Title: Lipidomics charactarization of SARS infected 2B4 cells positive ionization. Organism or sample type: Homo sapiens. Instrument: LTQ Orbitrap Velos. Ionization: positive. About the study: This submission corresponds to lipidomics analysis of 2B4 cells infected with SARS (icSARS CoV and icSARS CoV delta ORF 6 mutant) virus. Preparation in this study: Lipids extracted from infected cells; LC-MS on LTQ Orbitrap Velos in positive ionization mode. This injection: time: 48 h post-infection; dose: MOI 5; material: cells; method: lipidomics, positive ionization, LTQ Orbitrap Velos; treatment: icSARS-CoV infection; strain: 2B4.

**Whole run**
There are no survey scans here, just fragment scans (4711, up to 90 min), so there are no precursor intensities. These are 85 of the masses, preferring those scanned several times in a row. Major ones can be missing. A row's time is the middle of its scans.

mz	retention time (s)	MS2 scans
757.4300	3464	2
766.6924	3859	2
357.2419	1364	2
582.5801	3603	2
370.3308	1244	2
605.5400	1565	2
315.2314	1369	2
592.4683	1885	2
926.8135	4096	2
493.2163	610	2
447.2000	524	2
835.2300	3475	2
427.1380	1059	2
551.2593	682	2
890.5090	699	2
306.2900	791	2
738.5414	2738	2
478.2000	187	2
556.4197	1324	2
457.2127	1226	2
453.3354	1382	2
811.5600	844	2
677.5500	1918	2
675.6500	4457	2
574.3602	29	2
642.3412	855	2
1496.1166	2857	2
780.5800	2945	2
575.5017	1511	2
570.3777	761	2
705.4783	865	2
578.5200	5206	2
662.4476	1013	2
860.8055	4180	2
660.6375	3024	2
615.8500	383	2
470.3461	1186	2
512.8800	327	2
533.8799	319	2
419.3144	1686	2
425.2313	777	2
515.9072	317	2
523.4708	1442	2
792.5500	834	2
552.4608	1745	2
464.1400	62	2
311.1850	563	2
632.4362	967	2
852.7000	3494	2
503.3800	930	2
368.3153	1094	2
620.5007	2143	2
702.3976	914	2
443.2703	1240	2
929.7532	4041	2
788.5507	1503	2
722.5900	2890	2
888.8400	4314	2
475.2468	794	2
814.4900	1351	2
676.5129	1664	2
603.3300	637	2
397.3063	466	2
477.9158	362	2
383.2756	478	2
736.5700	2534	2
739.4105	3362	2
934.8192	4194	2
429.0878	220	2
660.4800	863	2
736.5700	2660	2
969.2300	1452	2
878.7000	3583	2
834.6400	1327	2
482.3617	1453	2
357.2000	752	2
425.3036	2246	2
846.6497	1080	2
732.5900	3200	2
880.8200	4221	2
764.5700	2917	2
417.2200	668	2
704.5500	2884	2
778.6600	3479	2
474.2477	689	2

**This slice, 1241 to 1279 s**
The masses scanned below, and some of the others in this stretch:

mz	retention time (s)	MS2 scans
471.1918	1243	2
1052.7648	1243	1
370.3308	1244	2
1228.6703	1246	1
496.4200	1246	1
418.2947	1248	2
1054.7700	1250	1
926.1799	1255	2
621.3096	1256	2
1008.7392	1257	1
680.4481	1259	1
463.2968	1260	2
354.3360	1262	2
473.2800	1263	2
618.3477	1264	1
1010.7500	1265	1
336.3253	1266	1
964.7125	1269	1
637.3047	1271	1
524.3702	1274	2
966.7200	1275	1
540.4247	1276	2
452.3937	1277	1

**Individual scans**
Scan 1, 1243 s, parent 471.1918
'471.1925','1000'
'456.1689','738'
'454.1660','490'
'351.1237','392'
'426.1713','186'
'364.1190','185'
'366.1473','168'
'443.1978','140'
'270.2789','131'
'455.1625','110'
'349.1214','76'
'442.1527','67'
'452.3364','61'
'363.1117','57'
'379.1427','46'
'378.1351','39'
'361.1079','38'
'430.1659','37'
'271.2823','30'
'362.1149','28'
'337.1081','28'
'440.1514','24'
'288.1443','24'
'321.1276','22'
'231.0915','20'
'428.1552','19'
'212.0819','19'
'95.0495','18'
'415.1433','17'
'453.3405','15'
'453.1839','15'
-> Tentative composition C29H23N6O+.
Peaks:
- 349.1214 C23H15N3O+•
- 351.1237 C22H15N4O+
- 361.1079 C23H13N4O+
- 364.1190 C22H14N5O+
- 366.1473 C23H18N4O+•
- 378.1351 C23H16N5O+ (loss of C6H7N)
- 426.1713 C28H20N5+ (loss of CH3NO)
- 430.1659 C27H20N5O+ (loss of C2H3N)
- 443.1978 C28H23N6+ (loss of CO)
- 454.1660 C29H20N5O+ (loss of NH3)
- 455.1625 C28H19N6O+ (loss of CH4)
- 456.1689 C28H20N6O+•
- 471.1925 precursor

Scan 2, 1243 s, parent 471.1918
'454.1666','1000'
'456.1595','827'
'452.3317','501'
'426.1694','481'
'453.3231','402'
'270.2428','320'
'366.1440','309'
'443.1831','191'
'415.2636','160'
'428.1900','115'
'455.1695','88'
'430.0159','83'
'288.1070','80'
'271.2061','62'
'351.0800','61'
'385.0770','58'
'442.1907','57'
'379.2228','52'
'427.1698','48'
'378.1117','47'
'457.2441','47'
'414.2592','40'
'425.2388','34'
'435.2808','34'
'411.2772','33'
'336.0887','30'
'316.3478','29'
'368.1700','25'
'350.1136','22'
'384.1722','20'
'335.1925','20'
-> Mass differences fit NH3 to 454.1666, CH3NO to 426.1694.

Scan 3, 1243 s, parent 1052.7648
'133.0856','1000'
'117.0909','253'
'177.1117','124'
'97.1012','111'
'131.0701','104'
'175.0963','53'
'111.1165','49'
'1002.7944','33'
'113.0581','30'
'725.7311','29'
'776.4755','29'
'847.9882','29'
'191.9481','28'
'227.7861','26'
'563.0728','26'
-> Likely formula C52H106O19 ([M+NH4]+, ion C52H110NO19+).
Peaks:
- 97.1012 C7H13+
- 111.1165 C8H15+
- 117.0909 C6H13O2+
- 131.0701 C6H11O3+
- 133.0856 C6H13O3+
- 175.0963 C8H15O4+
- 177.1117 C8H17O4+
Chance of each structure for C52H106O19 [M+NH4]+:
- CCCCCCCCCCCCCCCCOCCOCCOCCOCCOCCOCCOCCOCCOCCOCCOCCOCCOCCOCCOCCOCCOCCOCCO: 0.45
- something else: 0.55

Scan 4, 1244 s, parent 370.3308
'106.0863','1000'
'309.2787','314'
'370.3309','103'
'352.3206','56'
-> Probably FA 18:1 amide of diethanolamine, C22H43NO3, as [M+H]+.
Peaks:
- 106.0863 C4H12NO2+
- 309.2787 C20H37O2+ (loss of C2H7NO)
- 352.3206 C22H42NO2+ (loss of H2O)
- 370.3309 precursor

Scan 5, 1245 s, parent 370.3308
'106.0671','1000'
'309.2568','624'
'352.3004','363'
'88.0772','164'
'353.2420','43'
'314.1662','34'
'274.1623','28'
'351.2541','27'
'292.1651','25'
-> The ion is C22H44NO3+. A better scan would help confirm this. Much of the strong signal is not assigned to this ion.

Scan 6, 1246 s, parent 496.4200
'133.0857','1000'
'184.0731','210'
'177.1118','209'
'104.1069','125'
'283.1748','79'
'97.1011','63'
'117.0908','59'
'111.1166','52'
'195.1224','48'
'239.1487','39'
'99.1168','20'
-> [M+NH4]+ of C26H54O7; a weak lead is 3,6,9,12,15,18-Hexaoxadotriacontan-1-ol, CCCCCCCCCCCCCCOCCOCCOCCOCCOCCOCCO or something close to it. Likely class: Organooxygen compounds.
Peaks:
- 97.1011 C7H13+
- 111.1166 C8H15+
- 117.0908 C6H13O2+
- 195.1224 C8H19O5+
- 283.1748 C12H27O7+
Chance of each structure for C26H54O7 [M+NH4]+:
- 3,6,9,12,15,18-Hexaoxadotriacontan-1-ol, CCCCCCCCCCCCCCOCCOCCOCCOCCOCCOCCO: 0.25
- CCCCCCCCCCCCC(C)OCCOCCOCCOCCOCCOCCO (in silico): 0.07
- something else: 0.68

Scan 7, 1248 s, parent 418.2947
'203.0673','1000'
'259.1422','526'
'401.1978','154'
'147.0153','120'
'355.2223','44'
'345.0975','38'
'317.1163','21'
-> Tentative composition C25H40NO4+. A better scan would help confirm this. Much of the strong signal is not assigned to this ion.

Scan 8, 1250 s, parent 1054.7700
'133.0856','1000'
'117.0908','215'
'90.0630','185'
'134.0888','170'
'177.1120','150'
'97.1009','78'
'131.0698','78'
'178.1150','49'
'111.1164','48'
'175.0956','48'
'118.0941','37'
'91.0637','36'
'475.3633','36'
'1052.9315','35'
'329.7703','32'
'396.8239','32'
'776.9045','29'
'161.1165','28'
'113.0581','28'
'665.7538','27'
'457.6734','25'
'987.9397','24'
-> Tentative composition C52H110NO19+. The selected precursor is its M+2 isotope peak.

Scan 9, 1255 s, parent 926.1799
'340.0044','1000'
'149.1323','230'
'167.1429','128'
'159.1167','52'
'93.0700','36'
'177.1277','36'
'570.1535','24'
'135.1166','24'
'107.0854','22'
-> Small ions: 167.1429 C11H19O+, 159.1167 C12H15+, 149.1323 C11H17+.

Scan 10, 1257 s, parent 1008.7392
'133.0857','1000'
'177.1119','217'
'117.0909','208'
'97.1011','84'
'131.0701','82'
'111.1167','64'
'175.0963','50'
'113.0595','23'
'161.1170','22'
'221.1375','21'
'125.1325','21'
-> [M+NH4]+ of C50H102O18; a weak lead is CCCCCCCCCCCCCCCCOCCOCCOCCOCCOCCOCCOCCOCCOCCOCCOCCOCCOCCOCCOCCOCCOCCO or something close to it.
Peaks:
- 97.1011 C7H13+
- 111.1167 C8H15+
- 117.0909 C6H13O2+
- 131.0701 C6H11O3+
- 133.0857 C6H13O3+
- 175.0963 C8H15O4+
- 177.1119 C8H17O4+

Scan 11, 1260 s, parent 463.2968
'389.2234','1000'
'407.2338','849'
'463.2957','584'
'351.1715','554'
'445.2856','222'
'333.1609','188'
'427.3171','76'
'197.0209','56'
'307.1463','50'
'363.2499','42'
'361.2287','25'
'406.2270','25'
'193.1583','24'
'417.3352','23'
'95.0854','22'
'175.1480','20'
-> Mass differences fit H2O to 445.2856, C4H8 to 407.2338.

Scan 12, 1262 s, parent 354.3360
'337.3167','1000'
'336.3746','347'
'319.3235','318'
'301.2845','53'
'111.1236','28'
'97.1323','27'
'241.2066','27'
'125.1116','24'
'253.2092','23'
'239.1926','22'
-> Tentative composition C22H44NO2+. Much of the strong signal is not assigned to this ion.

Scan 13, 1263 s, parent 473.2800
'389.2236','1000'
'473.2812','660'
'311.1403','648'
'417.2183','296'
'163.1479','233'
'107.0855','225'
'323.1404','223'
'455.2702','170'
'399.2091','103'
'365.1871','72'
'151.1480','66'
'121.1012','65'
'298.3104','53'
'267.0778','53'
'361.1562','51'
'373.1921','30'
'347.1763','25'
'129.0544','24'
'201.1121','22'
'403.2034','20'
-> Mass differences fit H2O to 455.2702, C4H8 to 417.2183. Formula candidates: C28H42O4P+ 0.52. Top candidate: [M+H]+ of C28H41O4P. Assuming C28H42O4P+: peaks explained: 455.2702 C28H40O3P+, 417.2183 C24H34O4P+, 399.2091 C24H32O3P+, 389.2236 C23H34O3P+, 365.1871 C20H30O4P+, 361.1562 C20H26O4P+, 323.1404 C17H24O4P+, 311.1403 C16H24O4P+, 267.0778 C13H16O4P+, 163.1479 C12H19+, 151.1480 C11H19+, 121.1012 C9H13+, 107.0855 C8H11+.

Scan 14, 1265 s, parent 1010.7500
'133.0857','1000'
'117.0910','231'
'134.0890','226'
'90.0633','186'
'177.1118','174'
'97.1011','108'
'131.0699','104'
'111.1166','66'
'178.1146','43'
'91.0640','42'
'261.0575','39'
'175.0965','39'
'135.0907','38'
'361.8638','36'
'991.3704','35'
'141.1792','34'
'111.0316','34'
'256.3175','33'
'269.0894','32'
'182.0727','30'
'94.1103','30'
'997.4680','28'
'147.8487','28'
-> Tentative composition C50H106NO18+. The selected precursor is its M+2 isotope peak.

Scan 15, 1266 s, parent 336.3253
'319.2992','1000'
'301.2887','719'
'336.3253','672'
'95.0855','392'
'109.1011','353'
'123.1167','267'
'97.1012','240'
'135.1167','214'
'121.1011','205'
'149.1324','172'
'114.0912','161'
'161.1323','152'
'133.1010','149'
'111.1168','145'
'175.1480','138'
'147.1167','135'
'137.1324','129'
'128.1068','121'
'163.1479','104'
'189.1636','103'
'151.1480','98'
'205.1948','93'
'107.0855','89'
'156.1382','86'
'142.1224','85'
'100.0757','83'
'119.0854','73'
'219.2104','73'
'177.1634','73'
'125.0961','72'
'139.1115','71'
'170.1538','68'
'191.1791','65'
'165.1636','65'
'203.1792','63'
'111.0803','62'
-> A weak lead: FA 22:2 amide, C22H41NO, [M+H]+.
Peaks:
- 95.0855 C7H11+
- 97.1012 C7H13+
- 100.0757 C5H10NO+
- 107.0855 C8H11+
- 109.1011 C8H13+
- 111.0803 C7H11O+
- 111.1168 C8H15+
- 114.0912 C6H12NO+
- 119.0854 C9H11+
- 121.1011 C9H13+
- 123.1167 C9H15+
- 125.0961 C8H13O+
- 128.1068 C7H14NO+
- 133.1010 C10H13+
- 135.1167 C10H15+
- 137.1324 C10H17+
- 139.1115 C9H15O+
- 142.1224 C8H16NO+
- 147.1167 C11H15+
- 149.1324 C11H17+
- 151.1480 C11H19+
- 156.1382 C9H18NO+
- 161.1323 C12H17+
- 163.1479 C12H19+
- 165.1636 C12H21+
- 170.1538 C10H20NO+
- 175.1480 C13H19+
- 177.1634 C13H21+
- 191.1791 C14H23+
- 205.1948 C15H25+
- 219.2104 C16H27+
- 301.2887 C22H37+ (loss of H2O + NH3)
- 319.2992 C22H39O+ (loss of NH3)
- 336.3253 precursor

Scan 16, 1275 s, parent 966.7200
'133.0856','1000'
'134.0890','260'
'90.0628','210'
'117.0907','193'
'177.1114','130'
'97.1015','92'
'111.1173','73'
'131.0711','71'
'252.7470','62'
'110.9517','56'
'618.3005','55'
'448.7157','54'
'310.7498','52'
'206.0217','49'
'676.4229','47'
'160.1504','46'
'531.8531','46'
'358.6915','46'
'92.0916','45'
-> Tentative composition C48H102NO17+. The selected precursor is its M+2 isotope peak.

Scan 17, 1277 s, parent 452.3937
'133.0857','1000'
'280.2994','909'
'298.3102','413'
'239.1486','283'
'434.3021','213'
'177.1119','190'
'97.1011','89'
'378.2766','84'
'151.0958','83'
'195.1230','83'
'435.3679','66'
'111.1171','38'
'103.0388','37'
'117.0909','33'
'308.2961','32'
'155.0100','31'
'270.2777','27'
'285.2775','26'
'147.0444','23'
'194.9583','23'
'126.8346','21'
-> [M+NH4]+ of C24H50O6; a weak lead is CCCCCCCCCCCCCCOCCOCCOCCOCCOCCO or something close to it.

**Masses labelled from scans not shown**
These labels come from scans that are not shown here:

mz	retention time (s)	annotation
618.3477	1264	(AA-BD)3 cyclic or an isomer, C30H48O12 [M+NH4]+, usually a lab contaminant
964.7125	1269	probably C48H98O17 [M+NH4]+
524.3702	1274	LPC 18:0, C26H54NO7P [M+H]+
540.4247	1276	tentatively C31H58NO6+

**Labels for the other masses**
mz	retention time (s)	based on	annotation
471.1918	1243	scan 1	tentatively C29H23N6O+
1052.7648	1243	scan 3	probably C52H106O19 [M+NH4]+
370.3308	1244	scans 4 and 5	likely FA 18:1 amide of diethanolamine, C22H43NO3 [M+H]+, usually a lab contaminant
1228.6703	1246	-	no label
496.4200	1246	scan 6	tentatively 3,6,9,12,15,18-Hexaoxadotriacontan-1-ol or an isomer, C26H54O7 [M+NH4]+, usually a lab contaminant
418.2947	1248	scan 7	tentatively C25H40NO4+ (the spectrum may be mixed)
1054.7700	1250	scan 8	perhaps an isotope peak of C52H110NO19+
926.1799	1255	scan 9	no label
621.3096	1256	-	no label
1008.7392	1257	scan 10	tentatively CCCCCCCCCCCCCCCCOCCOCCOCCOCCOCCOCCOCCOCCOCCOCCOCCOCCOCCOCCOCCOCCOCCO or an isomer, C50H102O18 [M+NH4]+, usually a lab contaminant
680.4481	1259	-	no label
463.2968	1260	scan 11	no label
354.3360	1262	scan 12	tentatively C22H44NO2+ (the spectrum may be mixed)
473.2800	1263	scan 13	no label
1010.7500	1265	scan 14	perhaps an isotope peak of C50H106NO18+
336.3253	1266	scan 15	tentatively FA 22:2 amide, C22H41NO [M+H]+, usually a lab contaminant
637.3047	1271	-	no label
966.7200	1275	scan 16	perhaps an isotope peak of C48H102NO17+
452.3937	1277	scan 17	tentatively CCCCCCCCCCCCCCOCCOCCOCCOCCOCCO or an isomer, C24H50O6 [M+NH4]+, usually a lab contaminant